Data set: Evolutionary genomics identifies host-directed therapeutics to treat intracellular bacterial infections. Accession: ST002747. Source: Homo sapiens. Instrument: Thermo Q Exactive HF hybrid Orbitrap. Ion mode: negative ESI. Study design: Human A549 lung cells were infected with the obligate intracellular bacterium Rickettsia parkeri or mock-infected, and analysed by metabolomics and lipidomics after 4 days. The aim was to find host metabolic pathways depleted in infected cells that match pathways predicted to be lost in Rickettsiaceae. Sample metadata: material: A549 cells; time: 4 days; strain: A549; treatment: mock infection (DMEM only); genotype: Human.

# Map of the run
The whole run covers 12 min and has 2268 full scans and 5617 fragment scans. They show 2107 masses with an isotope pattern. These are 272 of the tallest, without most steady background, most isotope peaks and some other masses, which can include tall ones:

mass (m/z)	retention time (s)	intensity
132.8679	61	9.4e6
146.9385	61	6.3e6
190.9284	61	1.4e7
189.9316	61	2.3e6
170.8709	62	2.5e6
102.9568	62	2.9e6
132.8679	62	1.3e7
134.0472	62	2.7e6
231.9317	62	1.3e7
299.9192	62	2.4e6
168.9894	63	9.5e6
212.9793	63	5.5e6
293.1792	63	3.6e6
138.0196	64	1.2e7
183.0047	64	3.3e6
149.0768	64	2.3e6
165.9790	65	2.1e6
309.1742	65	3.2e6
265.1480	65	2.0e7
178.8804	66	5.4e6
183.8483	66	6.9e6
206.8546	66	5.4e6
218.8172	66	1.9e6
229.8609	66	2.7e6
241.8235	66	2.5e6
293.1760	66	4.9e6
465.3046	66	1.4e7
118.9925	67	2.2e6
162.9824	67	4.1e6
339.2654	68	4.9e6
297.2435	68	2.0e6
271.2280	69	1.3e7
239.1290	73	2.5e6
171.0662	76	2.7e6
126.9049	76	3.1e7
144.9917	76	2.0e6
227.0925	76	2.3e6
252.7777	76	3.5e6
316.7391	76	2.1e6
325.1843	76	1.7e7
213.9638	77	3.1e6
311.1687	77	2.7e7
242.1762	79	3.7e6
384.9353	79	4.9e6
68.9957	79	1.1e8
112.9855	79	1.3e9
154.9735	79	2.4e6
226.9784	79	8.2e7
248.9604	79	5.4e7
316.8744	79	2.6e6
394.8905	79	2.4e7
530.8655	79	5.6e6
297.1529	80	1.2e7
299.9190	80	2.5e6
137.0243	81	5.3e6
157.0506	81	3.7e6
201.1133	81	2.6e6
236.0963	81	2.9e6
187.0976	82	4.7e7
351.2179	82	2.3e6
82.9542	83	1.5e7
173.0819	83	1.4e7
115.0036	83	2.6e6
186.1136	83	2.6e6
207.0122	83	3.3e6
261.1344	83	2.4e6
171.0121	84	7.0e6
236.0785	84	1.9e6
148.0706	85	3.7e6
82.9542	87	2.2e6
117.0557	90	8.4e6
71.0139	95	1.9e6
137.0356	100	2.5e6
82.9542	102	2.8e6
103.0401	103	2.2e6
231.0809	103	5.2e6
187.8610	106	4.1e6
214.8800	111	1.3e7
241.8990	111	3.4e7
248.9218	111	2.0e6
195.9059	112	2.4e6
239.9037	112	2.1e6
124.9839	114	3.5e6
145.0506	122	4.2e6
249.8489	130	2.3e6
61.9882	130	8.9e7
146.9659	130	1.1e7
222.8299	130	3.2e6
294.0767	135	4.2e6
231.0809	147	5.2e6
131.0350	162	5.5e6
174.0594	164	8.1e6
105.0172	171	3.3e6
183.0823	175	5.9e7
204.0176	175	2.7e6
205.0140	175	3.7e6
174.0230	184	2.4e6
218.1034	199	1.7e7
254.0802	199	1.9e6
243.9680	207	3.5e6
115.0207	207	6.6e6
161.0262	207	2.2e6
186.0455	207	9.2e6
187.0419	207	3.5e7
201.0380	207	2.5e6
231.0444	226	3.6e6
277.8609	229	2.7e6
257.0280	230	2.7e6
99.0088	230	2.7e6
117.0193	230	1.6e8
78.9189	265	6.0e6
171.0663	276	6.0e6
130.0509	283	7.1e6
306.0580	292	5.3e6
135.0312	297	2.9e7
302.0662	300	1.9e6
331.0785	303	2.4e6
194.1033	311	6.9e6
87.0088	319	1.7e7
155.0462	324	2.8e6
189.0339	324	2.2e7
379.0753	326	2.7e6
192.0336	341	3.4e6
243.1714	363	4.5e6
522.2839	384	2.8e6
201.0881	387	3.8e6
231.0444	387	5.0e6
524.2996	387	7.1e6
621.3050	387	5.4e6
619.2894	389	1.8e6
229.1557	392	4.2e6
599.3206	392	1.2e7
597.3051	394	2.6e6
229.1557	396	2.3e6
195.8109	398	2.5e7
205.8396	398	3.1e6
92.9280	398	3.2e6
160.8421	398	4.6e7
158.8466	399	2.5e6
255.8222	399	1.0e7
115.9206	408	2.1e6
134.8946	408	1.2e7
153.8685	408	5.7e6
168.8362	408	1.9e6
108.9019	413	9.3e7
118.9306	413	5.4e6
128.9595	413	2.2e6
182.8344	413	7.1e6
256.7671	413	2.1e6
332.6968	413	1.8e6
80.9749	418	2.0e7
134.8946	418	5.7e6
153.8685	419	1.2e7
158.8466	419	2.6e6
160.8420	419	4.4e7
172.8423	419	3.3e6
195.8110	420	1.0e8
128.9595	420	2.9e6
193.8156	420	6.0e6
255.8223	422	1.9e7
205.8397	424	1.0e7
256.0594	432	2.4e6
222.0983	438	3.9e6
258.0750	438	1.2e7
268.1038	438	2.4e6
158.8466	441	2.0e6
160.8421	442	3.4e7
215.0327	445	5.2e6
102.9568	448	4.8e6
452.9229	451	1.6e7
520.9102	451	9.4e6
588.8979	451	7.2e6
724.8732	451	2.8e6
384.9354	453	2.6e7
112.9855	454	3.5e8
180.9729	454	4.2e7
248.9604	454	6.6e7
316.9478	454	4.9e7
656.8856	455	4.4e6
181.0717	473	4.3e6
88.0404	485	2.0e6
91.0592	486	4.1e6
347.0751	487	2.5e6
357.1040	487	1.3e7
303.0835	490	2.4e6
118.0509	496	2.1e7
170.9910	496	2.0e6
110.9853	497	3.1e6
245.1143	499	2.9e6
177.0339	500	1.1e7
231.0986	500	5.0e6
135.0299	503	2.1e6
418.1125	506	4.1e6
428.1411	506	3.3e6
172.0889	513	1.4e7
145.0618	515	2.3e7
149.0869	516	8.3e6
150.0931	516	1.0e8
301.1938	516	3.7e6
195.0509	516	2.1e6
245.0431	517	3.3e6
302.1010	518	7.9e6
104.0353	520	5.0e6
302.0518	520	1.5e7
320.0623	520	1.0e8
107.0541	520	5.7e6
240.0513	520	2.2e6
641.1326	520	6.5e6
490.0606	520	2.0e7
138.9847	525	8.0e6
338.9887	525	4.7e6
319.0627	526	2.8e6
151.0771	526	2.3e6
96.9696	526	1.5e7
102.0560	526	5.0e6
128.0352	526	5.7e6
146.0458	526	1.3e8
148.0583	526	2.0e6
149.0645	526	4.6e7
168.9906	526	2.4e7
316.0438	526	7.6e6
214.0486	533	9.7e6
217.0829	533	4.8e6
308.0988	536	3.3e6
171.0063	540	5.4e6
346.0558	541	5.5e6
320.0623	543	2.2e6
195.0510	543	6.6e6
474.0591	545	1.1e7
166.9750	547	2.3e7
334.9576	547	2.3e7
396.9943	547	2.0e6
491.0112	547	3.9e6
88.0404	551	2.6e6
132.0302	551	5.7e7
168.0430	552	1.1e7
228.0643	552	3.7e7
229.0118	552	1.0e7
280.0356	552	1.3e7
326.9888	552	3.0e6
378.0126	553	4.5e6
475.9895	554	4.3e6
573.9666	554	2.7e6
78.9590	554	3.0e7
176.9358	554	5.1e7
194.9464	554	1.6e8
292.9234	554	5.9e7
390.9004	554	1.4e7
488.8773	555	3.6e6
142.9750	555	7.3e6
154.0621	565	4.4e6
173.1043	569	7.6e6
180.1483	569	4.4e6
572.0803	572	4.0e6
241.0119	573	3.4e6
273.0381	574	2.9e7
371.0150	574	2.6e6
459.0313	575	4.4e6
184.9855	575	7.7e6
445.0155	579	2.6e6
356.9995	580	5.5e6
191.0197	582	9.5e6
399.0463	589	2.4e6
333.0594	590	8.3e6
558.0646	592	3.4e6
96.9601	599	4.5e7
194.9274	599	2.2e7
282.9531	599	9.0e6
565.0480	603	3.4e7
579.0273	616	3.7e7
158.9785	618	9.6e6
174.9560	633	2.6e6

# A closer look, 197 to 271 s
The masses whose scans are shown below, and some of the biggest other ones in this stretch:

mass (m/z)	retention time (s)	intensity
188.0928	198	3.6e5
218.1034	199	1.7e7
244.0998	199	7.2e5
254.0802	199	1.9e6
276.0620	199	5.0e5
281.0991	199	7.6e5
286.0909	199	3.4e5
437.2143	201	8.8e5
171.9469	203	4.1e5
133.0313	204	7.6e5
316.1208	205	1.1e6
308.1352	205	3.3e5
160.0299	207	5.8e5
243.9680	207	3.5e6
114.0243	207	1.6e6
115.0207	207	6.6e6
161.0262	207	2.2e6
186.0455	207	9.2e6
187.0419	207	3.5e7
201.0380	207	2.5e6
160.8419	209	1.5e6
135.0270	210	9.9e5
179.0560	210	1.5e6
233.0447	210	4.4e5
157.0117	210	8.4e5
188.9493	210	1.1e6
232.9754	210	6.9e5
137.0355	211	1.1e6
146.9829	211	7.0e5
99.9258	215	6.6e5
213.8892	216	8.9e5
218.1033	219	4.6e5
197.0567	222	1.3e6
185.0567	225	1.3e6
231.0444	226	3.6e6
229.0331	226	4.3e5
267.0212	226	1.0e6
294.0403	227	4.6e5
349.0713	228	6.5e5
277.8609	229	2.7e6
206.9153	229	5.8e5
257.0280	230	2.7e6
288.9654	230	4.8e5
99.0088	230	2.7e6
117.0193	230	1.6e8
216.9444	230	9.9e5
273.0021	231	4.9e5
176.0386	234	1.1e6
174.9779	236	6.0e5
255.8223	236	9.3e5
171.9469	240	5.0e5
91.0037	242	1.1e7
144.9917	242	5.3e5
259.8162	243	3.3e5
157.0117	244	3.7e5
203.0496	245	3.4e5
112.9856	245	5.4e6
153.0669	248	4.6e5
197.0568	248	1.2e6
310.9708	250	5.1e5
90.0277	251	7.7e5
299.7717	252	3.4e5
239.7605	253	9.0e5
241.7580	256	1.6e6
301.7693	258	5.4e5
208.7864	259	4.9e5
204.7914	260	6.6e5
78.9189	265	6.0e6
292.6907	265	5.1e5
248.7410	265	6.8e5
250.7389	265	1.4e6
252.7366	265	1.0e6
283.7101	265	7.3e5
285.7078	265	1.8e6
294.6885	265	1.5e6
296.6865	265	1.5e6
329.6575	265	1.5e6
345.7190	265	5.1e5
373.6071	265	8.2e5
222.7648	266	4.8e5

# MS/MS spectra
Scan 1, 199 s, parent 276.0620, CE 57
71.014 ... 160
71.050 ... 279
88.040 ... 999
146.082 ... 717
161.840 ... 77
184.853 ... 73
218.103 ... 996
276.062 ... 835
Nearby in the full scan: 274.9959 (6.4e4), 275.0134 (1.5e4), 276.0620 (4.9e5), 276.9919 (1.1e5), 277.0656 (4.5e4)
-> Composition C9H16ClNNaO5-; not identified further. This ion alone may not settle the call. Estimated probability 0.98.
Assigned peaks: m/z 71.014 C3H3O2-; m/z 71.050 C4H7O-; m/z 88.040 C3H6NO2- (C6H10ClNaO3 lost); m/z 146.082 C6H12NO3- (C3H4ClNaO2 lost); m/z 218.103 C9H16NO5- (ClNa lost); m/z 276.062 C9H16ClNNaO5- (precursor)

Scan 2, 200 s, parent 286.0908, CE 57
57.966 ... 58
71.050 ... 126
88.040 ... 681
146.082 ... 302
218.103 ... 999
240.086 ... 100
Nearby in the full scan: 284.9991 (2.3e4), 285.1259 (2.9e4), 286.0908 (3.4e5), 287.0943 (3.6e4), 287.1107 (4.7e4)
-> Composition C10H17NNaO7-; not identified further. This ion alone may not settle the call. Estimated probability 0.96.
Assigned peaks: m/z 71.050 C4H7O-; m/z 88.040 C3H6NO2- (C7H11NaO5 lost); m/z 146.082 C6H12NO3- (C4H5NaO4 lost); m/z 218.103 C9H16NO5- (CHNaO2 lost); m/z 240.086 C9H15NNaO5- (CH2O2 lost)

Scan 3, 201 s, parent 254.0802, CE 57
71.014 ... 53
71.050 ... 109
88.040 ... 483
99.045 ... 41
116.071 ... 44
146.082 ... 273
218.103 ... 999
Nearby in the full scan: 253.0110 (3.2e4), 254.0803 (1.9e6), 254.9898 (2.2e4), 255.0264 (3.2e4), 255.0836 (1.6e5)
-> Best structure, with high confidence: pantothenic acid, CC(C)(CO)C(O)C(=O)NCCC(=O)O (C9H17NO5, [M+Cl]-). Estimated probability 0.96.
Assigned peaks: m/z 71.014 C3H3O2- (C6H14ClNO3 lost); m/z 71.050 C4H7O- (piece *C(C)(C)CO); m/z 88.040 C3H6NO2- (C6H11ClO3 lost); m/z 99.045 C5H7O2- (C4H10ClNO3 lost); m/z 116.071 C5H10NO2- (C4H7ClO3 lost); m/z 146.082 C6H12NO3- (piece *NC(=O)C(O)C(C)(C)CO); m/z 218.103 C9H16NO5- (HCl lost)
Structure candidates for C9H17NO5 [M+Cl]-, most likely first: pantothenic acid, CC(C)(CO)C(O)C(=O)NCCC(=O)O (0.96); none of these (0.04)

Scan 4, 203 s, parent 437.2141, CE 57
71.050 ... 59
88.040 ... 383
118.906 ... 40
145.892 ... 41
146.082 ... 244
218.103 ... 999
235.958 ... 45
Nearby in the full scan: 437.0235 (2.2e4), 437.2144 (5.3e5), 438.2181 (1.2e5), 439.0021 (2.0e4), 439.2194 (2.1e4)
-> Appears at about the same time as scan 3, and together they fit one molecule, C9H17NO5, as [M+Cl]- there and [2M-H]- here. The ion is then C18H33N2O10-.
Assigned peaks: m/z 71.050 C4H7O-; m/z 88.040 C3H6NO2-; m/z 146.082 C6H12NO3-; m/z 218.103 C9H16NO5-

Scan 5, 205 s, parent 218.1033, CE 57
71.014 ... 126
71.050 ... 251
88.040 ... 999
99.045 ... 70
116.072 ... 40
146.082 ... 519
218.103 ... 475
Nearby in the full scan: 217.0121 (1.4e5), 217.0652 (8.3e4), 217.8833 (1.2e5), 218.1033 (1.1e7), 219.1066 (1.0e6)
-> Elutes with scan 3, and the two masses fit one molecule, C9H17NO5, as [M+Cl]- there and [M-H]- here. pantothenic acid, C9H17NO5, [M-H]-, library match (level 2). SMILES CC(C)(CO)C(O)C(=O)NCCC(=O)O.
Assigned peaks: m/z 71.014 C3H3O2- (C6H13NO3 lost); m/z 71.050 C4H7O- (piece *C(C)(C)CO); m/z 88.040 C3H6NO2- (C6H10O3 lost); m/z 99.045 C5H7O2- (C4H9NO3 lost); m/z 116.072 C5H10NO2- (C4H6O3 lost); m/z 146.082 C6H12NO3- (piece *NC(=O)C(O)C(C)(C)CO); m/z 218.103 C9H16NO5- (precursor)

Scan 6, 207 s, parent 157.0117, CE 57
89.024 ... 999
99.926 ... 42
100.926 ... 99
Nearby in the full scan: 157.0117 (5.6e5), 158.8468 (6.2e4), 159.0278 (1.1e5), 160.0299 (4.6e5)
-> Ion formula probably C4H6NaO5-. This ion alone may not settle the call. Estimated probability 0.68.
Assigned peaks: m/z 89.024 C3H5O3- (CHNaO2 lost)

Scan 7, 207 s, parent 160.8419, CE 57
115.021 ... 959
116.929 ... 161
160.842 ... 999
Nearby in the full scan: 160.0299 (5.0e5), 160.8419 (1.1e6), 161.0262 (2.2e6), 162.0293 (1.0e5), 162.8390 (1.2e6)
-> Reads as inorganic or metal-containing ion. Estimated probability 0.80. The spectrum may be mixed.

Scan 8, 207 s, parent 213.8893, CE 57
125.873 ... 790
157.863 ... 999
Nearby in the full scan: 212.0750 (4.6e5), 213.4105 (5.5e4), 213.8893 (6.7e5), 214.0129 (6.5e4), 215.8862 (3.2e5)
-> Reads as inorganic or metal-containing ion. A better scan would help confirm this. Estimated probability 0.78.

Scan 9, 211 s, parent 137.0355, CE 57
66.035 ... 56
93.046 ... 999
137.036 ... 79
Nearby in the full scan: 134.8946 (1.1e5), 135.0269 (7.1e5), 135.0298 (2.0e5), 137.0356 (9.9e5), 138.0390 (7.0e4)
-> Composition C6H5N2O2-; not identified further. Estimated probability 1.00.
Assigned peaks: m/z 66.035 C4H4N- (C2HNO2 lost); m/z 93.046 C5H5N2- (CO2 lost); m/z 137.036 C6H5N2O2- (precursor)

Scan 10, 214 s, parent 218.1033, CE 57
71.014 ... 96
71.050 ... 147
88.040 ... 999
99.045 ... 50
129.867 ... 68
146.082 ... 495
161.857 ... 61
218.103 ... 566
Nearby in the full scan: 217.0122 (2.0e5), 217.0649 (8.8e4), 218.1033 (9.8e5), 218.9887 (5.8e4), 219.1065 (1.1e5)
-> This mass peaks at the same time as that of scan 3, and the two masses fit one molecule, C9H17NO5, as [M+Cl]- there and [M-H]- here. pantothenic acid, C9H17NO5, [M-H]-, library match (level 2). SMILES O=C(NCCC(=O)O)C(O)C(C)(C)CO.
Assigned peaks: m/z 71.014 C3H3O2- (C6H13NO3 lost); m/z 71.050 C4H7O- (piece *C(C)(C)CO); m/z 88.040 C3H6NO2- (C6H10O3 lost); m/z 99.045 C5H7O2- (C4H9NO3 lost); m/z 146.082 C6H12NO3- (piece *NC(=O)C(O)C(C)(C)CO); m/z 218.103 C9H16NO5- (precursor)

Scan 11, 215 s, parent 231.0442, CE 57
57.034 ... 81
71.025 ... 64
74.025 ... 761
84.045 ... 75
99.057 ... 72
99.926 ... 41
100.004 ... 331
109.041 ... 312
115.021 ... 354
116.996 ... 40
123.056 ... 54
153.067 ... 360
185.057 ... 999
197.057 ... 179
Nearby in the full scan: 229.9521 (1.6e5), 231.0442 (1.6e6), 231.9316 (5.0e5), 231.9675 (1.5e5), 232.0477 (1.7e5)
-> C8H11N2O4S-; most likely C8H12N2O4S as [M-H]-. No structure assigned. Estimated probability 0.99. Likely class: Carboxylic acids and derivatives.
Assigned peaks: m/z 57.034 C3H5O- (C5H6N2O3S lost); m/z 71.025 C2H3N2O- (C6H8O3S lost); m/z 74.025 C2H4NO2- (C6H7NO2S lost); m/z 84.045 C4H6NO- (C4H5NO3S lost); m/z 99.057 C4H7N2O- (C4H4O3S lost); m/z 100.004 C3H2NO3- (C5H9NOS lost); m/z 109.041 C5H5N2O- (C3H6O3S lost); m/z 123.056 C6H7N2O- (C2H4O3S lost); m/z 153.067 C7H9N2O2- (CH2O2S lost); m/z 185.057 C7H9N2O4- (CH2S lost); m/z 197.057 C8H9N2O4- (H2S lost)
Structure candidates for C8H12N2O4S [M-H]-, most likely first: 2-[(3-acetyl-1,3-thiazolidine-4-carbonyl)amino]acetic acid, CC(=O)N1CSCC1C(=O)NCC(=O)O (0.47); none of these (0.53)

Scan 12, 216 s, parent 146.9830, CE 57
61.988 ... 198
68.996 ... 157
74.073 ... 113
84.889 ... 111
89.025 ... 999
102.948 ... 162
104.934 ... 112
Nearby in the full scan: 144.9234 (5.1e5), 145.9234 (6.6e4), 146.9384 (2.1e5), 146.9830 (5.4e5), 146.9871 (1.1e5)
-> No confident match or formula.

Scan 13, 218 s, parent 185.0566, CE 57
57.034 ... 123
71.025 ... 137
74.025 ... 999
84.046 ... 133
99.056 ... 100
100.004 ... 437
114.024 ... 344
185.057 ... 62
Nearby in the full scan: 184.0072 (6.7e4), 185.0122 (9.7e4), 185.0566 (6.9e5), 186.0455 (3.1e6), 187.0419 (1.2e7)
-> Elutes with scan 11, which has this ion among its fragments, so it may be a piece broken off in the ion source. Without that clue: Composition C7H9N2O4-; not identified further. Estimated probability 1.00. Likely class: Carboxylic acids and derivatives. May be an in-source fragment.
Assigned peaks: m/z 57.034 C3H5O- (C4H4N2O3 lost); m/z 71.025 C2H3N2O- (C5H6O3 lost); m/z 74.025 C2H4NO2- (C5H5NO2 lost); m/z 84.046 C4H6NO- (C3H3NO3 lost); m/z 99.056 C4H7N2O- (C3H2O3 lost); m/z 100.004 C3H2NO3- (C4H7NO lost); m/z 185.057 C7H9N2O4- (precursor)

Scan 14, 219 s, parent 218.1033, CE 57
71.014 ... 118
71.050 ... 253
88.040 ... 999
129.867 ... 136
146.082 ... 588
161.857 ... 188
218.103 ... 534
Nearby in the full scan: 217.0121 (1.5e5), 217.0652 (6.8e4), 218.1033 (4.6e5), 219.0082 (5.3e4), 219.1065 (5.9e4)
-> Best structure, with high confidence: pantothenic acid, CC(C)(CO)C(O)C(=O)NCCC(=O)O (C9H17NO5, [M-H]-). Estimated probability 0.96. Likely class: Organooxygen compounds.
Assigned peaks: m/z 71.014 C3H3O2- (C6H13NO3 lost); m/z 71.050 C4H7O- (piece *C(C)(C)CO); m/z 88.040 C3H6NO2- (C6H10O3 lost); m/z 146.082 C6H12NO3- (piece *NC(=O)C(O)C(C)(C)CO); m/z 218.103 C9H16NO5- (precursor)
Structure candidates for C9H17NO5 [M-H]-, most likely first: pantothenic acid, CC(C)(CO)C(O)C(=O)NCCC(=O)O (0.96); none of these (0.04)

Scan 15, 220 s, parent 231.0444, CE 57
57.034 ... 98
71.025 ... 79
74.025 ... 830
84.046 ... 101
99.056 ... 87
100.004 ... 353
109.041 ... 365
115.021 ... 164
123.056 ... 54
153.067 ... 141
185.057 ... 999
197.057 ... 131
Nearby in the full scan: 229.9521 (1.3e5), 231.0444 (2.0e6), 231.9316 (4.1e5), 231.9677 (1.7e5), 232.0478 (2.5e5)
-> C8H11N2O4S-; most likely C8H12N2O4S as [M-H]-. No structure assigned. Estimated probability 0.99.
Assigned peaks: m/z 57.034 C3H5O- (C5H6N2O3S lost); m/z 71.025 C2H3N2O- (C6H8O3S lost); m/z 74.025 C2H4NO2- (C6H7NO2S lost); m/z 84.046 C4H6NO- (C4H5NO3S lost); m/z 99.056 C4H7N2O- (C4H4O3S lost); m/z 100.004 C3H2NO3- (C5H9NOS lost); m/z 109.041 C5H5N2O- (C3H6O3S lost); m/z 123.056 C6H7N2O- (C2H4O3S lost); m/z 153.067 C7H9N2O2- (CH2O2S lost); m/z 185.057 C7H9N2O4- (CH2S lost); m/z 197.057 C8H9N2O4- (H2S lost)
Structure candidates for C8H12N2O4S [M-H]-, most likely first: 2-[(3-acetyl-1,3-thiazolidine-4-carbonyl)amino]acetic acid, CC(=O)N1CSCC1C(=O)NCC(=O)O (0.47); none of these (0.53)

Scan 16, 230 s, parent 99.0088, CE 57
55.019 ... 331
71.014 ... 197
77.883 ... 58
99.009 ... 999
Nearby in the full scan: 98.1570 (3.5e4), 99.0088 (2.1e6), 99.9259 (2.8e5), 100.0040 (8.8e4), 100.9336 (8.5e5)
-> C4H3O3-; most likely C4H4O3 as [M-H]-. No structure assigned. Estimated probability 0.98.
Assigned peaks: m/z 55.019 C3H3O- (CO2 lost); m/z 71.014 C3H3O2- (CO lost); m/z 99.009 C4H3O3- (precursor)
Structure candidates for C4H4O3 [M-H]-, most likely first: Succinic anhydride, O=C1CCC(=O)O1 (0.39); 4-oxooxetane-2-carbaldehyde, O=CC1CC(=O)O1 (0.11); none of these (0.50)

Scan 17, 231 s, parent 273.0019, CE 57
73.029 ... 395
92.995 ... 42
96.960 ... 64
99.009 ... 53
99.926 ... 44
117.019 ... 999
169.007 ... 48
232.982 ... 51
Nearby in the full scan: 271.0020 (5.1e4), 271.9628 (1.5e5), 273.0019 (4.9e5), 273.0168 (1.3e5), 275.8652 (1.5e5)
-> Formula candidates: C6H10O10P-, score 0.76. Under C6H10O10P-: assigned product ions: 117.019 C4H5O4-, 99.009 C4H3O3-, 73.029 C3H5O2-.

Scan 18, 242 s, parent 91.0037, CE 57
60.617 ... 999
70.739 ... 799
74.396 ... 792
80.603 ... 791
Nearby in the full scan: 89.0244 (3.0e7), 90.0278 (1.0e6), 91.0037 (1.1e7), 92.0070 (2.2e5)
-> Ion formula probably C2H3O4-. A better scan would help confirm this. Some main peaks are unassigned, so the spectrum may be mixed.

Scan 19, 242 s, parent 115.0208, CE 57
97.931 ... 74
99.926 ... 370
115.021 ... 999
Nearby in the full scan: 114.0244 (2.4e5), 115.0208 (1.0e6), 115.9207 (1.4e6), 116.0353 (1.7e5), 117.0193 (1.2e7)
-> Reads as inorganic or metal-containing ion. A better scan would help confirm this. Estimated probability 0.78.

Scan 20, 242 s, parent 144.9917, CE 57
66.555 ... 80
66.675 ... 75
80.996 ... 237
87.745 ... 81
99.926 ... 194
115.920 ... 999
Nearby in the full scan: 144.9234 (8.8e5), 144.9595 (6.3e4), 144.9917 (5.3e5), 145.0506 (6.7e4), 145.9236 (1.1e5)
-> Ion formula probably C3HF4O2-. A better scan would help confirm this. Some main peaks are unassigned, so the spectrum may be mixed. The spectrum may be mixed.

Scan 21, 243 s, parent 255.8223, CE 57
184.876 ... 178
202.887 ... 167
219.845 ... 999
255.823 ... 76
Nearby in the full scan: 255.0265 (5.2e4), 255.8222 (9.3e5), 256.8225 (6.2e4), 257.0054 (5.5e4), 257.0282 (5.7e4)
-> Reads as inorganic or metal-containing ion. Estimated probability 0.80.

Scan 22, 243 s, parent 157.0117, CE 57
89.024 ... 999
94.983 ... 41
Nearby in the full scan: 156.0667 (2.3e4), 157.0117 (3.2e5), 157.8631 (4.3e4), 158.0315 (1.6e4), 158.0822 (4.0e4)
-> Ion formula probably C4H6NaO5-. This ion alone may not settle the call. Estimated probability 0.65.
Assigned peaks: m/z 89.024 C3H5O3- (CHNaO2 lost)

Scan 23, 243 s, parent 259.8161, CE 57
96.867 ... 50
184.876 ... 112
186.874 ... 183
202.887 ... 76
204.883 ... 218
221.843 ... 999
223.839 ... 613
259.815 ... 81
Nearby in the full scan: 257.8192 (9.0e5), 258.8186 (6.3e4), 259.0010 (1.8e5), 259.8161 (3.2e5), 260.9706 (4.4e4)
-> Reads as inorganic or metal-containing ion. Estimated probability 0.80.

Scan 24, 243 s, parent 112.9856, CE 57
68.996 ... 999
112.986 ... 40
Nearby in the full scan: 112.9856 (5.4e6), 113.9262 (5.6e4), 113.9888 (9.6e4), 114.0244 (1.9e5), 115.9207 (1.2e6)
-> Ion formula probably C2H2NaO4-. This ion alone may not settle the call. Estimated probability 0.78.
Assigned peaks: m/z 68.996 CH2NaO2- (CO2 lost); m/z 112.986 C2H2NaO4- (precursor)

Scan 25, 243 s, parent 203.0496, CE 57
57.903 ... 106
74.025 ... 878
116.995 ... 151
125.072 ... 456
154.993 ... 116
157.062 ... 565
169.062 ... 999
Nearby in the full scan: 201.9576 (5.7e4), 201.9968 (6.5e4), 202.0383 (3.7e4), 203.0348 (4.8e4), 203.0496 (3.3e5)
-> Formula C7H12N2O3S ([M-H]-), rings plus double bonds: 3. No structure assigned.
Assigned peaks: m/z 74.025 C2H4NO2- (C5H7NOS lost); m/z 125.072 C6H9N2O- (CH2O2S lost); m/z 157.062 C6H9N2O3- (CH2S lost); m/z 169.062 C7H9N2O3- (H2S lost)

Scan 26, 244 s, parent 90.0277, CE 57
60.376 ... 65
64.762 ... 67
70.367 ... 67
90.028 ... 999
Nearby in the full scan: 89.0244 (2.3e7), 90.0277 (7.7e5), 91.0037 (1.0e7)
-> Composition C3H5O3-; not identified further. The selected precursor is its M+1 isotope peak.

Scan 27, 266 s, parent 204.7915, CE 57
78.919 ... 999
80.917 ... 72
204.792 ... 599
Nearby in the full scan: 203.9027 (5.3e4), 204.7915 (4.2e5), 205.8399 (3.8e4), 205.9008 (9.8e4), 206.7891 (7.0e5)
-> Reads as inorganic or metal-containing ion. Estimated probability 0.80.

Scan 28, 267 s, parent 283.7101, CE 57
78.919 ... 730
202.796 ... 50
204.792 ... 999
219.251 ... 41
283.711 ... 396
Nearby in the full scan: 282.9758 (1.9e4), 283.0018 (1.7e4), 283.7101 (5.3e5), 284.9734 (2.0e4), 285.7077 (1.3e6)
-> Reads as inorganic or metal-containing ion. Estimated probability 0.80.

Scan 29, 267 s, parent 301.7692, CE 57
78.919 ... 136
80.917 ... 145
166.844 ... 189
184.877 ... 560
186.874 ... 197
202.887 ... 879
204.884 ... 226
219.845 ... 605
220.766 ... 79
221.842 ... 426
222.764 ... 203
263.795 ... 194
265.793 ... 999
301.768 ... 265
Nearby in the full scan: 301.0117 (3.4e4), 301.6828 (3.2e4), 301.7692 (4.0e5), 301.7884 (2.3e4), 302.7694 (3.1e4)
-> Reads as inorganic or metal-containing ion. Estimated probability 0.80.

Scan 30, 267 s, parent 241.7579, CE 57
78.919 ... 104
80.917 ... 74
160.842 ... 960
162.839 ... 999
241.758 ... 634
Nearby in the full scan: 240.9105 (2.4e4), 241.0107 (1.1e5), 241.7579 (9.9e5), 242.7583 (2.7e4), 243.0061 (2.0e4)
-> Reads as inorganic or metal-containing ion. Estimated probability 0.80.

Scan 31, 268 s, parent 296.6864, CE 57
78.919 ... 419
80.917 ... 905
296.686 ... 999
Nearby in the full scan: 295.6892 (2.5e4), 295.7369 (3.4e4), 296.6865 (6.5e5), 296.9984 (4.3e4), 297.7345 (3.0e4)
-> Reads as inorganic or metal-containing ion. Estimated probability 0.65.

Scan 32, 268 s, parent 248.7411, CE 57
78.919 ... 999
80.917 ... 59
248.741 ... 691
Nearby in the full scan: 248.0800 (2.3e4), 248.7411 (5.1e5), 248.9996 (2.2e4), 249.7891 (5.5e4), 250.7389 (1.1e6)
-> Reads as inorganic or metal-containing ion. Estimated probability 0.65.

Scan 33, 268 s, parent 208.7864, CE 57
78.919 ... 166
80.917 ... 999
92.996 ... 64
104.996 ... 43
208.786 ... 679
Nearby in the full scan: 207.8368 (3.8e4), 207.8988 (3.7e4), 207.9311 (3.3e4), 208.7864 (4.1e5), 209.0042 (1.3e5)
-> Reads as inorganic or metal-containing ion. Estimated probability 0.80.

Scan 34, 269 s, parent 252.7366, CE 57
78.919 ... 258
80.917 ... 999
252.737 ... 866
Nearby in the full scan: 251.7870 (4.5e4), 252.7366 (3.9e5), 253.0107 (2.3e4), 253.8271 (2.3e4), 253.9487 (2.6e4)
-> Reads as inorganic or metal-containing ion. Estimated probability 0.65.

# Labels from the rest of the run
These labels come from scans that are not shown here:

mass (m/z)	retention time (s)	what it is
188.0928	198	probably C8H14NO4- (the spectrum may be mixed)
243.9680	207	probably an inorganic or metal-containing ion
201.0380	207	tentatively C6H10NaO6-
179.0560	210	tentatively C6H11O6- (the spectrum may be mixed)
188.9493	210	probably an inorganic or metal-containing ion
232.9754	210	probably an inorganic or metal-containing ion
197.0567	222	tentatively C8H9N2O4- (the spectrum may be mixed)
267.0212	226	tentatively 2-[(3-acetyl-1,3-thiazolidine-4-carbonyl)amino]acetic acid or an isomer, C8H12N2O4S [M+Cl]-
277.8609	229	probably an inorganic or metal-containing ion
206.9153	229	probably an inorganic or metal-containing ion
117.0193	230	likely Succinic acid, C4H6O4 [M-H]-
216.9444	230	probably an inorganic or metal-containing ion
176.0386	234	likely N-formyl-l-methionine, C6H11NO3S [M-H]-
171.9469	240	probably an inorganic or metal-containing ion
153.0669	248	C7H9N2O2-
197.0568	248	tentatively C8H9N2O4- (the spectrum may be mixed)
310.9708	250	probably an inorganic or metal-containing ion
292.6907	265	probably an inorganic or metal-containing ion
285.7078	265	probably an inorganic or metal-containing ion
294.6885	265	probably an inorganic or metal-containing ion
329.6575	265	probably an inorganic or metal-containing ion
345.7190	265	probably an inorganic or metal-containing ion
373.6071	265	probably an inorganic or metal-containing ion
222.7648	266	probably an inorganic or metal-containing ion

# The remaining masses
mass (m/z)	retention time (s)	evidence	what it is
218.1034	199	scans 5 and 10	putatively pantothenic acid, C9H17NO5 [M-H]-
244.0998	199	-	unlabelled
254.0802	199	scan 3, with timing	probably [M+Cl]- of the molecule that gives 218.1034 (putatively pantothenic acid)
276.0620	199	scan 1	probably C9H16ClNNaO5-
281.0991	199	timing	probably [M+NO3]- of the molecule that gives 218.1034 (putatively pantothenic acid)
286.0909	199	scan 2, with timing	probably [M-H+HCOONa]- of the molecule that gives 218.1034 (putatively pantothenic acid)
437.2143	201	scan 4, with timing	probably [2M-H]- of the molecule that gives 218.1034 (putatively pantothenic acid)
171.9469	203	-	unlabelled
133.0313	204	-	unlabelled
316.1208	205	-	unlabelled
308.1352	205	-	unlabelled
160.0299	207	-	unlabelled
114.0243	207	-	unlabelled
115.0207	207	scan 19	probably an inorganic or metal-containing ion
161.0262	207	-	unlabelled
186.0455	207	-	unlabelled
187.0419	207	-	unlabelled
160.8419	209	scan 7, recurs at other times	probably an inorganic or metal-containing ion (perhaps background, or a peak's tail)
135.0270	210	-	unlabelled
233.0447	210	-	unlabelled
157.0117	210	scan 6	tentatively C4H6NaO5-
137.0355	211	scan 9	C6H5N2O2-
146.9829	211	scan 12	unlabelled
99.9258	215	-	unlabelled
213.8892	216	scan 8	probably an inorganic or metal-containing ion
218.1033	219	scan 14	pantothenic acid, C9H17NO5 [M-H]-
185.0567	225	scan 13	C7H9N2O4-
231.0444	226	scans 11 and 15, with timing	probably [M-H]- of the molecule that gives 267.0212 (C8H12N2O4S)
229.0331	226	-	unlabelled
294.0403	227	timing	probably [M+NO3]- of the molecule that gives 267.0212 (C8H12N2O4S)
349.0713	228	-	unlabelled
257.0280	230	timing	probably [2M+Na-2H]- of the molecule that gives 117.0193 (likely Succinic acid)
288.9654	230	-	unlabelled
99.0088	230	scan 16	probably C4H4O3 [M-H]-
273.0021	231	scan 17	unlabelled
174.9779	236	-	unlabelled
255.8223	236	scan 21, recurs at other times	probably an inorganic or metal-containing ion (perhaps background, or a peak's tail)
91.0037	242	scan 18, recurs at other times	tentatively C2H3O4- (the spectrum may be mixed) (perhaps background, or a peak's tail)
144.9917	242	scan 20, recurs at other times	tentatively C3HF4O2- (the spectrum may be mixed) (perhaps background, or a peak's tail)
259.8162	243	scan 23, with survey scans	probably an isotope peak of 257.8192
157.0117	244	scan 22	tentatively C4H6NaO5-
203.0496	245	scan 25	probably C7H12N2O3S [M-H]-
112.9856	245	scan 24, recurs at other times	tentatively C2H2NaO4- (perhaps background, or a peak's tail)
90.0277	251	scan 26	perhaps an isotope peak of C3H5O3-
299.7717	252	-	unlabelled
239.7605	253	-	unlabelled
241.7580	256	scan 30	probably an inorganic or metal-containing ion
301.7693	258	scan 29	probably an inorganic or metal-containing ion
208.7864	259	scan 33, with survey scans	probably an isotope peak of 206.7891
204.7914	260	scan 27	probably an inorganic or metal-containing ion
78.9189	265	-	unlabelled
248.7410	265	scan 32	probably an inorganic or metal-containing ion
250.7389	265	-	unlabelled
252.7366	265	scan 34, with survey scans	probably an isotope peak of 250.7389
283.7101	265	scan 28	probably an inorganic or metal-containing ion
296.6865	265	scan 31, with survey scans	probably an isotope peak of 294.6885

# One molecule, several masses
- At 199 s, 5 masses probably come from one molecule, putatively pantothenic acid (C9H17NO5): 218.1034 [M-H]-, 254.0802 [M+Cl]-, 281.0991 [M+NO3]-, 286.0909 [M-H+HCOONa]- and 437.2143 [2M-H]-.
- At 226 s, 3 masses probably come from one molecule, tentatively 2-[(3-acetyl-1,3-thiazolidine-4-carbonyl)amino]acetic acid or an isomer (C8H12N2O4S): 267.0212 [M+Cl]-, 231.0444 [M-H]- and 294.0403 [M+NO3]-.
- At 230 s, 2 masses probably come from one molecule, likely Succinic acid (C4H6O4): 117.0193 [M-H]- and 257.0280 [2M+Na-2H]-.